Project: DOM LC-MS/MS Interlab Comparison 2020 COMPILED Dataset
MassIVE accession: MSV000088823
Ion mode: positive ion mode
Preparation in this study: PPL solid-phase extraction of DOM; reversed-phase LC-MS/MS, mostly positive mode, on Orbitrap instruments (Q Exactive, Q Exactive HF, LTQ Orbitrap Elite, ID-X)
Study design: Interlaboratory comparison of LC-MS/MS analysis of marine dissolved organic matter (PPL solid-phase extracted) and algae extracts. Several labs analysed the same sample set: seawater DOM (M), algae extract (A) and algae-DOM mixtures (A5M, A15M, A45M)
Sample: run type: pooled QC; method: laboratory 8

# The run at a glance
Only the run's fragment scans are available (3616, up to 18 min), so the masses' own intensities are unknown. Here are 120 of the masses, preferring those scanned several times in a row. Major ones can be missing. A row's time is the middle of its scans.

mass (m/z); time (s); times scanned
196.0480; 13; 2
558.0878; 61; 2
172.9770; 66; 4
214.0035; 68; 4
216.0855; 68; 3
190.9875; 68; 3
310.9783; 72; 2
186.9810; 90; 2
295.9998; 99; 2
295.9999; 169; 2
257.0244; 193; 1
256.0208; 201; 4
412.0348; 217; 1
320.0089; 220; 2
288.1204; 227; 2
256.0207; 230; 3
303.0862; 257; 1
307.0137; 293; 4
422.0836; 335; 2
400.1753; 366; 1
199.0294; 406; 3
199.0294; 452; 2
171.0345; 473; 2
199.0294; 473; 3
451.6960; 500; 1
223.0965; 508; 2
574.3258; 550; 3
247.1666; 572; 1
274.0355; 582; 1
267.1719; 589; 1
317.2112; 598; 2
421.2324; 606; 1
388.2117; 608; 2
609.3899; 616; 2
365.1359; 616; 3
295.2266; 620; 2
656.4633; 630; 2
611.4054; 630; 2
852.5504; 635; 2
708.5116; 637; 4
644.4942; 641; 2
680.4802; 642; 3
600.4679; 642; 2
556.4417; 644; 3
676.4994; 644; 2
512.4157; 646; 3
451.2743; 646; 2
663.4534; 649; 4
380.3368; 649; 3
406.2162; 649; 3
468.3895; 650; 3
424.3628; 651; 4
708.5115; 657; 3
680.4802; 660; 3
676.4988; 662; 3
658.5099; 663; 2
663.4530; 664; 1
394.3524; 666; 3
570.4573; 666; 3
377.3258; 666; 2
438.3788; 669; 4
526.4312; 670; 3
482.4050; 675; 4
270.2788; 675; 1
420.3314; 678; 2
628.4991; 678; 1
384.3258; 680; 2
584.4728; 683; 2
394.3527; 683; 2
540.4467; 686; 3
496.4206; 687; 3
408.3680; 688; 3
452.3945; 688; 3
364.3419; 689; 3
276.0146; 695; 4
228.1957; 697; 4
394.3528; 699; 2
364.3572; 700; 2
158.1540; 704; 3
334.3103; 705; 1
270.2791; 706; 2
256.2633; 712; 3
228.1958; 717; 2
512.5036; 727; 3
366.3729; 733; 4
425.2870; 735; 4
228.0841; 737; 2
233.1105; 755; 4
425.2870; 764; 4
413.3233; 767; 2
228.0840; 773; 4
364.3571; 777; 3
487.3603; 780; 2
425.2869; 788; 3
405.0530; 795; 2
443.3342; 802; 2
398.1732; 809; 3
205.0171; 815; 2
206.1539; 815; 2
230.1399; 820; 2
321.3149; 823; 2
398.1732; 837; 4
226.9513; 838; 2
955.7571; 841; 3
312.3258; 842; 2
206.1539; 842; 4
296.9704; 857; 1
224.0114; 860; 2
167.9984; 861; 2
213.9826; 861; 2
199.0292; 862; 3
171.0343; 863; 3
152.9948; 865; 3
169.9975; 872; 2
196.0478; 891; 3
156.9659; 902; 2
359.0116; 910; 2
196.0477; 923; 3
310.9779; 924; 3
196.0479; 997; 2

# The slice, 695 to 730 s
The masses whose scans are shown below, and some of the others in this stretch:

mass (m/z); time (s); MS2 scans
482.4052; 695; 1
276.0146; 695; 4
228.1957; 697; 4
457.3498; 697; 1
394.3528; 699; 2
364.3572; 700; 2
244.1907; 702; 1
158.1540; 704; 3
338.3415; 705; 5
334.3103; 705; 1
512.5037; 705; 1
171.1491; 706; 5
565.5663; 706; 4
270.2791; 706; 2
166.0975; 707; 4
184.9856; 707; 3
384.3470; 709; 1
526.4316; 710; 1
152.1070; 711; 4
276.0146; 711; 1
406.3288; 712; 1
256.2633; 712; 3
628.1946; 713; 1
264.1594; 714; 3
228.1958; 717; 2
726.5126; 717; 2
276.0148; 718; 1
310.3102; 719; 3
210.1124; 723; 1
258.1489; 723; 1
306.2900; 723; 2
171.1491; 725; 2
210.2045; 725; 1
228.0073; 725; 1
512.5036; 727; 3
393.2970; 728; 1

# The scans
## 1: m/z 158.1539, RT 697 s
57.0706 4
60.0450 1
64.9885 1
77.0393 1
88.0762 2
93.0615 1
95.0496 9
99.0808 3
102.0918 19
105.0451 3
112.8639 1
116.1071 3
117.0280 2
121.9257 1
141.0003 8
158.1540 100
Ion formula probably C9H20NO+.
Assigned peaks: 158.1540 = precursor | 116.1071 = C6H14NO+ | 102.0918 = C5H12NO+ | 99.0808 = C6H11O+ | 88.0762 = C4H10NO+ | 60.0450 = C2H6NO+ | 57.0706 = C4H9+

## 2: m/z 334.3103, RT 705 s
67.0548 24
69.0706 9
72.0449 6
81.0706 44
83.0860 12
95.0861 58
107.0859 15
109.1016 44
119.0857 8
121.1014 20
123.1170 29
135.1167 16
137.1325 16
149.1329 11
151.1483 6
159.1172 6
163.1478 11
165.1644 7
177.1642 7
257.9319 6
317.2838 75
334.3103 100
The ion is C22H40NO+.
Assigned peaks: 334.3103 = precursor | 317.2838 = C22H37O+ | 177.1642 = C13H21+ | 165.1644 = C12H21+ | 163.1478 = C12H19+ | 159.1172 = C12H15+ | 151.1483 = C11H19+ | 149.1329 = C11H17+ | 137.1325 = C10H17+ | 135.1167 = C10H15+ | 123.1170 = C9H15+ | 121.1014 = C9H13+ | 119.0857 = C9H11+ | 109.1016 = C8H13+ | 107.0859 = C8H11+ | 95.0861 = C7H11+ | 83.0860 = C6H11+ | 81.0706 = C6H9+ | 72.0449 = C3H6NO+ | 69.0706 = C5H9+ | 67.0548 = C5H7+

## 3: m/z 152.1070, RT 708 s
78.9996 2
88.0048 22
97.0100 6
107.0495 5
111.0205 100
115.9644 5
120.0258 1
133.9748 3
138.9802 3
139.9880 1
Ion formula probably C9H14NO+. Much of the strong signal is not assigned to this ion.

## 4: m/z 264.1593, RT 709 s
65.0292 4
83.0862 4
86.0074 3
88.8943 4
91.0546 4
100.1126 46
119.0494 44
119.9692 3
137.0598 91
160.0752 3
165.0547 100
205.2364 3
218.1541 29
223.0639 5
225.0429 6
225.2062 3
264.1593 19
Likely formula C15H21NO3 ([M+H]+, ion C15H22NO3+). Class: Carboxylic acids and derivatives.
Assigned peaks: 264.1593 = precursor | 218.1541 = C14H20NO+ | 165.0547 = C9H9O3+ | 137.0598 = C8H9O2+ | 119.0494 = C8H7O+ | 100.1126 = C6H14N+ | 91.0546 = C7H7+
Candidates for C15H21NO3 [M+H]+, with the chance of each: 2-(cyclohexylamino)-2-(4-hydroxyphenyl)propanoic acid, CC(NC1CCCCC1)(C(=O)O)c1ccc(O)cc1: 0.21 | something else: 0.79

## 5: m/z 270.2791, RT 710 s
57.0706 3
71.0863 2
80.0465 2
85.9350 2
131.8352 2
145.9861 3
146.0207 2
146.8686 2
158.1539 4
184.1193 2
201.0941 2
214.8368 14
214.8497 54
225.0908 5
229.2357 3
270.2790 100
The ion is C17H36NO+. A better scan would help confirm this.

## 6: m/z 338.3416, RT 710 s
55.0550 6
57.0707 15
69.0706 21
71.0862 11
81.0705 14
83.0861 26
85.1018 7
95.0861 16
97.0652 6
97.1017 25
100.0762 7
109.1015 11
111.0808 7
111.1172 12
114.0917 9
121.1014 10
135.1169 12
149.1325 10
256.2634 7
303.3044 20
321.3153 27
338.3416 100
Likely formula C22H43NO ([M+H]+, ion C22H44NO+). Class: Fatty Acyls.
Assigned peaks: 338.3416 = precursor | 321.3153 = C22H41O+ | 256.2634 = C16H34NO+ | 149.1325 = C11H17+ | 135.1169 = C10H15+ | 121.1014 = C9H13+ | 114.0917 = C6H12NO+ | 111.1172 = C8H15+ | 111.0808 = C7H11O+ | 109.1015 = C8H13+ | 100.0762 = C5H10NO+ | 97.1017 = C7H13+ | 97.0652 = C6H9O+ | 95.0861 = C7H11+ | 85.1018 = C6H13+ | 83.0861 = C6H11+ | 81.0705 = C6H9+ | 71.0862 = C5H11+ | 69.0706 = C5H9+ | 57.0707 = C4H9+ | 55.0550 = C4H7+

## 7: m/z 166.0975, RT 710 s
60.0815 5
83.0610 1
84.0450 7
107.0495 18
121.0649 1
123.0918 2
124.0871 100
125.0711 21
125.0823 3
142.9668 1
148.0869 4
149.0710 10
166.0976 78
Likely formula C8H11N3O ([M+H]+, ion C8H12N3O+).
Assigned peaks: 166.0976 = precursor | 149.0710 = C8H9N2O+ | 125.0711 = C6H9N2O+ | 124.0871 = C6H10N3+ | 107.0495 = C7H7O+ | 84.0450 = C4H6NO+
Candidates for C8H11N3O [M+H]+, with the chance of each: N-(2,5-dimethylpyrimidin-4-yl)acetamide, CC(=O)Nc1nc(C)ncc1C (in silico): 0.09 | CC(=O)Nc1cnc(C)nc1C (in silico): 0.04 | CC(=O)Nc1nc(C)cnc1C (in silico): 0.04 | something else: 0.83

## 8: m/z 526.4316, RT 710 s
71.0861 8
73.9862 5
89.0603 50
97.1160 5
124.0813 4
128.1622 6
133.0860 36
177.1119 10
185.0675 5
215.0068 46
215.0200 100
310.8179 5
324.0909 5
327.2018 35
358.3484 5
The ion is C27H60NO8+. A better scan would help confirm this.

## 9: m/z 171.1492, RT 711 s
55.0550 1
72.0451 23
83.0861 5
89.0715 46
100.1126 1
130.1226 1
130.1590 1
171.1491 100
Likely formula C9H18N2O ([M+H]+, ion C9H19N2O+).
Assigned peaks: 171.1491 = precursor | 89.0715 = C3H9N2O+ | 83.0861 = C6H11+ | 72.0451 = C3H6NO+
Candidates for C9H18N2O [M+H]+, with the chance of each: 3-Cyclohexyl-1,1-dimethylurea, CN(C)C(=O)NC1CCCCC1: 0.28 | something else: 0.72

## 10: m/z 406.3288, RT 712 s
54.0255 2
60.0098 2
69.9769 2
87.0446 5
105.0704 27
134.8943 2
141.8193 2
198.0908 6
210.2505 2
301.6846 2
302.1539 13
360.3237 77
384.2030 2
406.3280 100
Tentatively 4-hydroxy-1-octadecylpyrrolidine-2-carboxylic acid, CCCCCCCCCCCCCCCCCCN1CC(O)CC1C(=O)O or a related isomer (C23H45NO3, [M+Na]+).
Assigned peaks: 406.3280 = precursor | 360.3237 = C22H43NNaO+ | 105.0704 = C8H9+ | 87.0446 = C4H7O2+

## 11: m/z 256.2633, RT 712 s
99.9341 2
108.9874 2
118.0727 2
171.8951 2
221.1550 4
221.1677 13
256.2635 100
Ion formula probably C16H34NO+.

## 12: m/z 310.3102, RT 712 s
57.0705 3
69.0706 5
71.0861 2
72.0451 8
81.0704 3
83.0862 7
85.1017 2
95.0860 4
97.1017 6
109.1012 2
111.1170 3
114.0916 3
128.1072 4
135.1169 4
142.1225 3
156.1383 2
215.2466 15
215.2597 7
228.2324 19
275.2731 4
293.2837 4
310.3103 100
The ion is C20H40NO+. May be an in-source fragment.
Assigned peaks: 310.3103 = precursor | 293.2837 = C20H37O+ | 275.2731 = C20H35+ | 228.2324 = C14H30NO+ | 156.1383 = C9H18NO+ | 142.1225 = C8H16NO+ | 135.1169 = C10H15+ | 128.1072 = C7H14NO+ | 114.0916 = C6H12NO+ | 111.1170 = C8H15+ | 109.1012 = C8H13+ | 97.1017 = C7H13+ | 95.0860 = C7H11+ | 85.1017 = C6H13+ | 83.0862 = C6H11+ | 81.0704 = C6H9+ | 72.0451 = C3H6NO+ | 71.0861 = C5H11+ | 69.0706 = C5H9+ | 57.0705 = C4H9+

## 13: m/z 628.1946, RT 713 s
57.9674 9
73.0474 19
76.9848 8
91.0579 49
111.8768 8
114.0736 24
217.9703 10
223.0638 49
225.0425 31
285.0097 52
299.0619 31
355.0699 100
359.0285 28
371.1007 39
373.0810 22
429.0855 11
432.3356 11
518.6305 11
Reads as siloxane background ion.

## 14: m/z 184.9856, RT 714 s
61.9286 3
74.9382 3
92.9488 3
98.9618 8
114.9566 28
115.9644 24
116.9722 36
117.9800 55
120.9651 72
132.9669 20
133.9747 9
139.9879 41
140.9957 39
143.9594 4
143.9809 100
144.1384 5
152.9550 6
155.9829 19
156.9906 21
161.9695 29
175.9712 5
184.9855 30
Reads as inorganic or metal-containing ion. A better scan would help confirm this.

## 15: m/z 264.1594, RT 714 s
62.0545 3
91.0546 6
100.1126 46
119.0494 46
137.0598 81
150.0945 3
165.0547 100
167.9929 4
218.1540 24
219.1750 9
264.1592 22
Likely formula C15H21NO3 ([M+H]+, ion C15H22NO3+). Class: Carboxylic acids and derivatives.
Assigned peaks: 264.1592 = precursor | 218.1540 = C14H20NO+ | 165.0547 = C9H9O3+ | 137.0598 = C8H9O2+ | 119.0494 = C8H7O+ | 100.1126 = C6H14N+ | 91.0546 = C7H7+
Candidates for C15H21NO3 [M+H]+, with the chance of each: 2-(cyclohexylamino)-2-(4-hydroxyphenyl)propanoic acid, CC(NC1CCCCC1)(C(=O)O)c1ccc(O)cc1: 0.21 | something else: 0.79

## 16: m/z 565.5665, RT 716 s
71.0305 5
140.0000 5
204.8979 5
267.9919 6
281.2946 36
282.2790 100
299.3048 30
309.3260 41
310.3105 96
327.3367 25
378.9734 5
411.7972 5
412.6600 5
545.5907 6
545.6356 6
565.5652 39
[M+H]+ of C36H72N2O2; probably N-[2-(hexadecanoylamino)ethyl]octadecanamide, CCCCCCCCCCCCCCCCCC(=O)NCCNC(=O)CCCCCCCCCCCCCCC or a near isomer. Class: Fatty Acyls.
Assigned peaks: 565.5652 = precursor | 310.3105 = C20H40NO+ | 282.2790 = C18H36NO+

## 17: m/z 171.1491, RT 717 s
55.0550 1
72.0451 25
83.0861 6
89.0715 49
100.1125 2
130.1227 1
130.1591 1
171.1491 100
Likely formula C9H18N2O ([M+H]+, ion C9H19N2O+).
Assigned peaks: 171.1491 = precursor | 89.0715 = C3H9N2O+ | 83.0861 = C6H11+ | 72.0451 = C3H6NO+
Candidates for C9H18N2O [M+H]+, with the chance of each: 3-Cyclohexyl-1,1-dimethylurea, CN(C)C(=O)NC1CCCCC1: 0.28 | something else: 0.72

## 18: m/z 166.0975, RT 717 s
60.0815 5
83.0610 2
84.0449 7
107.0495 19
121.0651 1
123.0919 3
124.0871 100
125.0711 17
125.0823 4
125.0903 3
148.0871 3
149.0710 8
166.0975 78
Likely formula C8H11N3O ([M+H]+, ion C8H12N3O+).
Assigned peaks: 166.0975 = precursor | 149.0710 = C8H9N2O+ | 125.0711 = C6H9N2O+ | 124.0871 = C6H10N3+ | 107.0495 = C7H7O+ | 84.0449 = C4H6NO+
Candidates for C8H11N3O [M+H]+, with the chance of each: N-(2,5-dimethylpyrimidin-4-yl)acetamide, CC(=O)Nc1nc(C)ncc1C (in silico): 0.09 | CC(=O)Nc1cnc(C)nc1C (in silico): 0.04 | CC(=O)Nc1nc(C)cnc1C (in silico): 0.04 | something else: 0.83

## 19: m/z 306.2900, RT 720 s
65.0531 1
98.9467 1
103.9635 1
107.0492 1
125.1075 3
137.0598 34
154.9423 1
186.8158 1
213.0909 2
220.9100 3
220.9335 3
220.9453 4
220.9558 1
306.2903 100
Ion formula probably C19H36N3+. A better scan would help confirm this.

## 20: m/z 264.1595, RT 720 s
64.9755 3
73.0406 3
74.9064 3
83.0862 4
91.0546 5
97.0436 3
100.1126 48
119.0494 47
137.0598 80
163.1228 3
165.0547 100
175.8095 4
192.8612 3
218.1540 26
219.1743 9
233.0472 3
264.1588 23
Likely formula C15H21NO3 ([M+H]+, ion C15H22NO3+). Class: Carboxylic acids and derivatives.
Assigned peaks: 264.1588 = precursor | 218.1540 = C14H20NO+ | 165.0547 = C9H9O3+ | 137.0598 = C8H9O2+ | 119.0494 = C8H7O+ | 100.1126 = C6H14N+ | 91.0546 = C7H7+
Candidates for C15H21NO3 [M+H]+, with the chance of each: 2-(cyclohexylamino)-2-(4-hydroxyphenyl)propanoic acid, CC(NC1CCCCC1)(C(=O)O)c1ccc(O)cc1: 0.21 | something else: 0.79

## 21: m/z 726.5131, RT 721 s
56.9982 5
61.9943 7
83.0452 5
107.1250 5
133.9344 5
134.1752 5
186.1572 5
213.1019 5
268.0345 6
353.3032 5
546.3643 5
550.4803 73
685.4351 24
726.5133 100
Likely formula C38H73NO10 ([M+Na]+, ion C38H73NNaO10+). Class: Sphingolipids. A better scan would help confirm this.
Assigned peaks: 726.5133 = precursor | 550.4803 = C32H65NNaO4+ | 353.3032 = C20H42NaO3+ | 56.9982 = C2HO2+
Candidates for C38H73NO10 [M+Na]+, with the chance of each: Alpha-Galactouronosylceramide II, CCCCCCCCCCCCCCCC(O)C(COC1OC(C(=O)O)C(O)C(O)C1O)NC(=O)C(O)CCCCCCCCCCCC: 0.28 | CCCCCCCCCCCCCCC(O)C(O)C(COC1OC(C(=O)O)C(O)C(O)C1O)NC(=O)CCCCCCCCCCCCC (in silico): 0.05 | something else: 0.67

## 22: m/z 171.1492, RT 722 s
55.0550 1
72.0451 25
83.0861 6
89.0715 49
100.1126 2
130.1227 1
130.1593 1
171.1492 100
Likely formula C9H18N2O ([M+H]+, ion C9H19N2O+).
Assigned peaks: 171.1492 = precursor | 89.0715 = C3H9N2O+ | 83.0861 = C6H11+ | 72.0451 = C3H6NO+
Candidates for C9H18N2O [M+H]+, with the chance of each: 3-Cyclohexyl-1,1-dimethylurea, CN(C)C(=O)NC1CCCCC1: 0.28 | something else: 0.72

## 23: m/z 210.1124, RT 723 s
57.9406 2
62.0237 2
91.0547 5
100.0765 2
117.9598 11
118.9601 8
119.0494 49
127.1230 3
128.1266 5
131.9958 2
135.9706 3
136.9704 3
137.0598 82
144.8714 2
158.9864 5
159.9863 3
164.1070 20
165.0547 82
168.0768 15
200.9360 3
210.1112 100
Likely formula C11H15NO3 ([M+H]+, ion C11H16NO3+).
Assigned peaks: 210.1112 = precursor | 165.0547 = C9H9O3+ | 164.1070 = C10H14NO+ | 137.0598 = C8H9O2+ | 119.0494 = C8H7O+ | 91.0547 = C7H7+

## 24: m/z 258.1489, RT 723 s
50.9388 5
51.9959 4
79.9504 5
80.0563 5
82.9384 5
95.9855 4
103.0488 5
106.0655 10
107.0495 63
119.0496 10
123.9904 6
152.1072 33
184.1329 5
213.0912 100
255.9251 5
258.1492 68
Likely formula C16H19NO2 ([M+H]+, ion C16H20NO2+).
Assigned peaks: 258.1492 = precursor | 213.0912 = C14H13O2+ | 152.1072 = C9H14NO+ | 119.0496 = C8H7O+ | 107.0495 = C7H7O+ | 106.0655 = C7H8N+

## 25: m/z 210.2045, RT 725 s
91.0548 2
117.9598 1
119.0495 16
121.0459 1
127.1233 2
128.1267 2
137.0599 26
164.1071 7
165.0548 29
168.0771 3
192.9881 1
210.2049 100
No formula scored well. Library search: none.

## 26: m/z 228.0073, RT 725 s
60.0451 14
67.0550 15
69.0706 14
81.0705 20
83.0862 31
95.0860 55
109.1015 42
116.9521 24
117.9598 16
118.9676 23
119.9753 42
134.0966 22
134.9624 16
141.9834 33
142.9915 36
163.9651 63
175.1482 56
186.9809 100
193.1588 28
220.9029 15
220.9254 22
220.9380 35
No formula scored well. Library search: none.

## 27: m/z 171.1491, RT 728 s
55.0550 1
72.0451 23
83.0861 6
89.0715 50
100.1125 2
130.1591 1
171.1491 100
Likely formula C9H18N2O ([M+H]+, ion C9H19N2O+).
Assigned peaks: 171.1491 = precursor | 100.1125 = C6H14N+ | 89.0715 = C3H9N2O+ | 83.0861 = C6H11+ | 72.0451 = C3H6NO+
Candidates for C9H18N2O [M+H]+, with the chance of each: 3-Cyclohexyl-1,1-dimethylurea, CN(C)C(=O)NC1CCCCC1: 0.28 | something else: 0.72

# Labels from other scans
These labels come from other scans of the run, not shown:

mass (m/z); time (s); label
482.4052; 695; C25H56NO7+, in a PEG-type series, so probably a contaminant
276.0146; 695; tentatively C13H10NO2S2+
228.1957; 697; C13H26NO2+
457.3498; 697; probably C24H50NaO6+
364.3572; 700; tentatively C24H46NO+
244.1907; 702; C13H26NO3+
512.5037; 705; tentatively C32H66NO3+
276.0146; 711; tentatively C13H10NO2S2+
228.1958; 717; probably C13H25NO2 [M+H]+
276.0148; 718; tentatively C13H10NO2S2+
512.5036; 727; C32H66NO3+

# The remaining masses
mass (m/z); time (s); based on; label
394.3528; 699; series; probably an ethoxylated polymer, in a series 44.026 Da apart in neutral mass
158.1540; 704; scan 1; tentatively C9H20NO+
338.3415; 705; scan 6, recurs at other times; probably C22H43NO [M+H]+ (perhaps background, or a peak's tail)
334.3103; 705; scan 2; C22H40NO+
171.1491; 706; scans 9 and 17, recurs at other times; probably C9H18N2O [M+H]+ (perhaps background, or a peak's tail)
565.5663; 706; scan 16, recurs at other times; likely N-[2-(hexadecanoylamino)ethyl]octadecanamide or an isomer, C36H72N2O2 [M+H]+, usually a lab contaminant (perhaps background, or a peak's tail)
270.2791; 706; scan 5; probably C17H36NO+
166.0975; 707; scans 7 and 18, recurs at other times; probably C8H11N3O [M+H]+ (perhaps background, or a peak's tail)
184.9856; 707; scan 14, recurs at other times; probably an inorganic or metal-containing ion (perhaps background, or a peak's tail)
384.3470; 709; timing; probably [M+H]+ of the molecule that gives 406.3288 (C23H45NO3)
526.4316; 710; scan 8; probably C27H60NO8+, in a PEG-type series, so probably a contaminant
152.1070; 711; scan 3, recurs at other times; tentatively C9H14NO+ (the spectrum may be mixed) (perhaps background, or a peak's tail)
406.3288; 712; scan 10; tentatively 4-hydroxy-1-octadecylpyrrolidine-2-carboxylic acid or an isomer, C23H45NO3 [M+Na]+
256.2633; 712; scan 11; tentatively C16H34NO+
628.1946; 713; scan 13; probably a siloxane background ion
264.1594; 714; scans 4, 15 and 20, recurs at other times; probably C15H21NO3 [M+H]+ (perhaps background, or a peak's tail)
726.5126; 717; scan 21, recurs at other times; probably C38H73NO10 [M+Na]+ (perhaps background, or a peak's tail)
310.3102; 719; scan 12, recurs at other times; C20H40NO+ (perhaps background, or a peak's tail)
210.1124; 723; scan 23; probably C11H15NO3 [M+H]+
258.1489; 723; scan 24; probably C16H19NO2 [M+H]+
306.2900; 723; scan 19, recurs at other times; tentatively C19H36N3+ (perhaps background, or a peak's tail)
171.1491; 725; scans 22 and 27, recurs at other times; probably C9H18N2O [M+H]+ (perhaps background, or a peak's tail)
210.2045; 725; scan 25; not assigned
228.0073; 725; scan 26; not assigned
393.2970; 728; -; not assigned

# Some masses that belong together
- At 712 s, 2 masses probably come from one molecule, tentatively 4-hydroxy-1-octadecylpyrrolidine-2-carboxylic acid or an isomer (C23H45NO3): 406.3288 [M+Na]+ and 384.3470 [M+H]+.